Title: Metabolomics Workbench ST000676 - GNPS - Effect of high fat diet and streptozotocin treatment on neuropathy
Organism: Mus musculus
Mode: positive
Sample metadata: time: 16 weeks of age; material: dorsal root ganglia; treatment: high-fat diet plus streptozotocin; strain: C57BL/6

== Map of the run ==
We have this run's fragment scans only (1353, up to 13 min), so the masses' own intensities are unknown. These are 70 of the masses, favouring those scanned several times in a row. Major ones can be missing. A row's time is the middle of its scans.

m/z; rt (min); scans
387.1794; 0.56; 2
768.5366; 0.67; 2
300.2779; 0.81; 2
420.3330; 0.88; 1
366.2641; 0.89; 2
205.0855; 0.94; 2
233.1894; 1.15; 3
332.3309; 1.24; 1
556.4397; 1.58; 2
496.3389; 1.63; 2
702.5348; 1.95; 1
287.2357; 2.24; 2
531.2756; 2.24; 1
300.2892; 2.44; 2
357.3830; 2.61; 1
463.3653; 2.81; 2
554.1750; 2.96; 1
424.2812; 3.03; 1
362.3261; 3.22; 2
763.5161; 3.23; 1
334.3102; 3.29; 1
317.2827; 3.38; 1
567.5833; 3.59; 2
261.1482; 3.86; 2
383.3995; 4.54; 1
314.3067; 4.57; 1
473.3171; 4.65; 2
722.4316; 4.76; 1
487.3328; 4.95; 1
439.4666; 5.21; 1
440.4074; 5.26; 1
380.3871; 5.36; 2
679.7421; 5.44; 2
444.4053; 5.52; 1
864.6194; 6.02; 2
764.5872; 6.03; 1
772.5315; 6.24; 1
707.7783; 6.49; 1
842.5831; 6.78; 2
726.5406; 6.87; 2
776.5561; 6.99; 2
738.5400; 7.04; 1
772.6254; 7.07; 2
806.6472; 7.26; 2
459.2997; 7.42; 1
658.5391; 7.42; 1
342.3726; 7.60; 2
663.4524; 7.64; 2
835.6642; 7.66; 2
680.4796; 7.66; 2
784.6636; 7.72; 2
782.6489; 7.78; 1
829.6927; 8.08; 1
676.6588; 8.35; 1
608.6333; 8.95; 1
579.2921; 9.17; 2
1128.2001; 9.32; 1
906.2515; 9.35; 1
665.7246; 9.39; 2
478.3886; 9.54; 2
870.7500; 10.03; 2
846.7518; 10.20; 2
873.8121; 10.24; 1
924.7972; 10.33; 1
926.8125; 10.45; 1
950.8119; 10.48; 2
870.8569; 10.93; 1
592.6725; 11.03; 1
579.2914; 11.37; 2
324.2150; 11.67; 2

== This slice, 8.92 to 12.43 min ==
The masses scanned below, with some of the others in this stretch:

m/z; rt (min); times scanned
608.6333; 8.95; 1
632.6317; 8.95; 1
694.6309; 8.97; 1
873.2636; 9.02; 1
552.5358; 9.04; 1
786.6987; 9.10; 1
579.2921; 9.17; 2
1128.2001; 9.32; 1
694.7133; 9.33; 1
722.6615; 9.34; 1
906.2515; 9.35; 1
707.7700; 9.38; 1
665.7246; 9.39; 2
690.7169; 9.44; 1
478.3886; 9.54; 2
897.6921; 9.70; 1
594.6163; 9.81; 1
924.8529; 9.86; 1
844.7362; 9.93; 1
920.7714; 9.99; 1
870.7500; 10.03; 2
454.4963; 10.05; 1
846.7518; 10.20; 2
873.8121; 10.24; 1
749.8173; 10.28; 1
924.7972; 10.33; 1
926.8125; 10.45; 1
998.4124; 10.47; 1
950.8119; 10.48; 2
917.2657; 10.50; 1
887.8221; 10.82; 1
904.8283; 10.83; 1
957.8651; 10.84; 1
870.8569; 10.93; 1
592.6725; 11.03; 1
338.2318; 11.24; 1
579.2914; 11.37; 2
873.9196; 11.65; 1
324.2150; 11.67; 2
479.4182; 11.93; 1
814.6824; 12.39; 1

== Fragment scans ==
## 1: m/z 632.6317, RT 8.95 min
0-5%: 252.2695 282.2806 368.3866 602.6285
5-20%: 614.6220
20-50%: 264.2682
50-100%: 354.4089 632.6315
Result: ceramide; Cer 18:1;O2/24:0; C42H83NO3; [M+H-H2O]+.
Peak assignments:
  632.6315: C42H82NO2+ (precursor)
  614.6220: C42H80NO+ (loss of H2O)
  354.4089: C24H52N+
  282.2806: C18H36NO+
  264.2682: C18H34N+
  252.2695: C17H34N+

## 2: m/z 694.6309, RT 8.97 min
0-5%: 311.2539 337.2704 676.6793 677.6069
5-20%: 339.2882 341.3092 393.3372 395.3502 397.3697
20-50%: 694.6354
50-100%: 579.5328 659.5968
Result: Likely formula C43H80O5 ([M+NH4]+, ion C43H84NO5+). Confidence 0.97. Likely class: Glycerolipids.
Peak assignments:
  694.6354: C43H84NO5+ (precursor)
  659.5968: C43H79O4+ (loss of H2O + NH3)
  579.5328: C37H71O4+ (loss of C6H13NO)
  397.3697: C25H49O3+
  395.3502: C25H47O3+
  393.3372: C25H45O3+
  339.2882: C21H39O3+

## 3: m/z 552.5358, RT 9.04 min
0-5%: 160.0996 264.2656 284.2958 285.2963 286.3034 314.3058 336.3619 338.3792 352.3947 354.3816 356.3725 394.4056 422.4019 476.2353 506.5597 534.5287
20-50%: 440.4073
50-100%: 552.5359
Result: Composition C35H70NO3+; not identified further. Confidence 0.99.
Peak assignments:
  552.5359: C35H70NO3+ (precursor)
  440.4073: C27H54NO3+ (loss of C8H16)
  422.4019: C27H52NO2+ (loss of C8H18O)
  394.4056: C26H52NO+ (loss of C9H18O2)
  352.3947: C24H50N+
  338.3792: C23H48N+
  336.3619: C23H46N+
  314.3058: C19H40NO2+
  284.2958: C18H38NO+

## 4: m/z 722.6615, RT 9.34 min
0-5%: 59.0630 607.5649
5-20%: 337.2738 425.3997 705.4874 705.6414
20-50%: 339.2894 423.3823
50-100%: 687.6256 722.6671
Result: diacylglycerol; DG 42:2; C45H84O5; [M+NH4]+. Only the total of carbons and double bonds is known.
Peak assignments:
  722.6671: C45H88NO5+ (precursor)
  705.6414: C45H85O5+ (loss of NH3)
  687.6256: C45H83O4+ (loss of H2O + NH3)
  607.5649: C39H75O4+ (loss of C6H13NO)
  425.3997: C27H53O3+
  423.3823: C27H51O3+
  339.2894: C21H39O3+
  337.2738: C21H37O3+

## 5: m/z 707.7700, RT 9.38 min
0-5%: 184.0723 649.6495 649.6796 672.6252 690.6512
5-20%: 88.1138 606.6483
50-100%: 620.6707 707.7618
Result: Tentative formulas, best first: C47H99N2O+, score 0.08.

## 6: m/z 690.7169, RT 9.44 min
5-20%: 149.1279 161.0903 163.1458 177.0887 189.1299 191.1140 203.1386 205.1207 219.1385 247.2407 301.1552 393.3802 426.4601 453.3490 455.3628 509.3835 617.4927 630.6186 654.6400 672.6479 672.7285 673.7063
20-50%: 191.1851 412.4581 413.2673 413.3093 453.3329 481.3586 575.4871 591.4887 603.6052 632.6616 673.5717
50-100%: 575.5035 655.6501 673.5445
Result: Low-mass fragments fit 149.1279 C6H17N2O2+.

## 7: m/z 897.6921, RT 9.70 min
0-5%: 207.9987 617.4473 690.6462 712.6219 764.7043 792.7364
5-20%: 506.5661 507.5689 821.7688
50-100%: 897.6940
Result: Composition C57H94NaO6+; not identified further. This ion alone may not settle the call.

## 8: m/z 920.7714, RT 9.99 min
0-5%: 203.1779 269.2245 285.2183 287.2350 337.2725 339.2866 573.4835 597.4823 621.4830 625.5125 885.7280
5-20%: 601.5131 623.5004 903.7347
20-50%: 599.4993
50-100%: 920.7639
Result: Composition C59H102NO6+; not identified further. Confidence 1.00. Likely class: Glycerolipids.
Peak assignments:
  920.7639: C59H102NO6+ (precursor)
  623.5004: C41H67O4+
  621.4830: C41H65O4+
  599.4993: C39H67O4+
  573.4835: C37H65O4+
  337.2725: C21H37O3+
  287.2350: C20H31O+

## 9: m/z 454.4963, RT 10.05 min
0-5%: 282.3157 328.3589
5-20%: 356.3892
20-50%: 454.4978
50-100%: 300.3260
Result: Composition C30H64NO+; not identified further. Confidence 0.96.
Peak assignments:
  454.4978: C30H64NO+ (precursor)
  356.3892: C23H50NO+ (loss of C7H14)
  300.3260: C19H42NO+ (loss of C11H22)

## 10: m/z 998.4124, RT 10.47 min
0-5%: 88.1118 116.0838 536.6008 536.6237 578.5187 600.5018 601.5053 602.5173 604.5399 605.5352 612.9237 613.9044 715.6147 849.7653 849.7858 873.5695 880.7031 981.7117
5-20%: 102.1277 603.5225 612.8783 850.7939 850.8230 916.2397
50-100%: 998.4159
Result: Low-mass fragments fit 102.1277 C6H16N+, 88.1118 C5H14N+.

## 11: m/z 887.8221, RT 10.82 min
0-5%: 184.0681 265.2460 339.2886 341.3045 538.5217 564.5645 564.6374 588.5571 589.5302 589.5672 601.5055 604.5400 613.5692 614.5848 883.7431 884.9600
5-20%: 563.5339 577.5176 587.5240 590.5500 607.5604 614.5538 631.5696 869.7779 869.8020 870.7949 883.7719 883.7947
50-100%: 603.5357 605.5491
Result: Ion formula probably C57H108NO5+.

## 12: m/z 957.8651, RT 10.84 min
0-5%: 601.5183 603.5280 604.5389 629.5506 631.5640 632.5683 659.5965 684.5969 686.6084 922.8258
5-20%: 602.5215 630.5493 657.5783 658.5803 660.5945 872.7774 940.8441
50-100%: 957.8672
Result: Ion formula probably C61H114NO6+. The selected precursor is its M+1 isotope peak. Confidence 0.82.

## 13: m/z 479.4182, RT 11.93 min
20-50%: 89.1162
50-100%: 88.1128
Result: Tentatively CC(C)CCNC(=O)CCC(C)C1CCC2C3C(O)CC4CC(O)CCC4(C)C3CCC12C or a related isomer (C29H51NO3, [M+NH4]+). Confidence 0.64. Likely class: Steroids and steroid derivatives.
Peak assignments:
  88.1128: C5H14N+
Structure candidates for C29H51NO3 [M+NH4]+, most likely first:
  CC(C)CCNC(=O)CCC(C)C1CCC2C3C(O)CC4CC(O)CCC4(C)C3CCC12C: 0.35
  something else: 0.65

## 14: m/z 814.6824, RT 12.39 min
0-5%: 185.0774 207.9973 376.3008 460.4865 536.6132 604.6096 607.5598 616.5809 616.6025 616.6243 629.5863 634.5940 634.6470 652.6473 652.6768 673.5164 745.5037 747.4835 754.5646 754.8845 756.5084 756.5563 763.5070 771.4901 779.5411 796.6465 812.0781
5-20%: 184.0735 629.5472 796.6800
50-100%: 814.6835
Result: Probably SM 42:2;O2, C47H93N2O6P, as [M+H]+. The selected precursor is its M+1 isotope peak. Confidence 0.72.

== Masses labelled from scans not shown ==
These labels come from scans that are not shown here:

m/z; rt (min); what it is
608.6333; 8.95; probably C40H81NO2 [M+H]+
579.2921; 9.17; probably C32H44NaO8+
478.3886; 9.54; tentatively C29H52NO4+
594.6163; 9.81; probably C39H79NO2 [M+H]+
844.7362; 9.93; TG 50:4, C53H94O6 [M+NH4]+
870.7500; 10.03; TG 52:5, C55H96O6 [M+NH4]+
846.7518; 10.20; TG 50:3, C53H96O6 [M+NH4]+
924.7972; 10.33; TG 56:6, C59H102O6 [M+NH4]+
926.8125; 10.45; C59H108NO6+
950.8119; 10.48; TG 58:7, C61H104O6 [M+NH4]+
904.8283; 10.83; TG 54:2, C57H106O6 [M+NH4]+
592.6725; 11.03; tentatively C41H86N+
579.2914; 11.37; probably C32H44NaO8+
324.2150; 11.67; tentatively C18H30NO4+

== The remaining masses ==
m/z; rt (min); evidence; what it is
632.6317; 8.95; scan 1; Cer 18:1;O2/24:0, C42H83NO3 [M+H-H2O]+
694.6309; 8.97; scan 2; probably C43H80O5 [M+NH4]+
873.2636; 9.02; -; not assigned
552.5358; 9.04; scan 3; C35H70NO3+
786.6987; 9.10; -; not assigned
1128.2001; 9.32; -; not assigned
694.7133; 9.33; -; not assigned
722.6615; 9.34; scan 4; DG 42:2, C45H84O5 [M+NH4]+
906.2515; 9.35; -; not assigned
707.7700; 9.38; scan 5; not assigned
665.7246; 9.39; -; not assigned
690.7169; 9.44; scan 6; not assigned
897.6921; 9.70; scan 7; probably C57H94NaO6+
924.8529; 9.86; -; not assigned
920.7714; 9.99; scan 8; C59H102NO6+
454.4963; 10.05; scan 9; C30H64NO+
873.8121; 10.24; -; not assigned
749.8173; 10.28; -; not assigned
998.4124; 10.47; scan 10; not assigned
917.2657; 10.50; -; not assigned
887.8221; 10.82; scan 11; perhaps an isotope peak of C57H108NO5+
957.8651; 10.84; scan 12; perhaps an isotope peak of C61H114NO6+
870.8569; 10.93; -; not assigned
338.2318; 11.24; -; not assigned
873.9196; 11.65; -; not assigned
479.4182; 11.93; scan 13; tentatively CC(C)CCNC(=O)CCC(C)C1CCC2C3C(O)CC4CC(O)CCC4(C)C3CCC12C or an isomer, C29H51NO3 [M+NH4]+
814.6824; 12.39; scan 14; perhaps an isotope peak of C47H94N2O6P+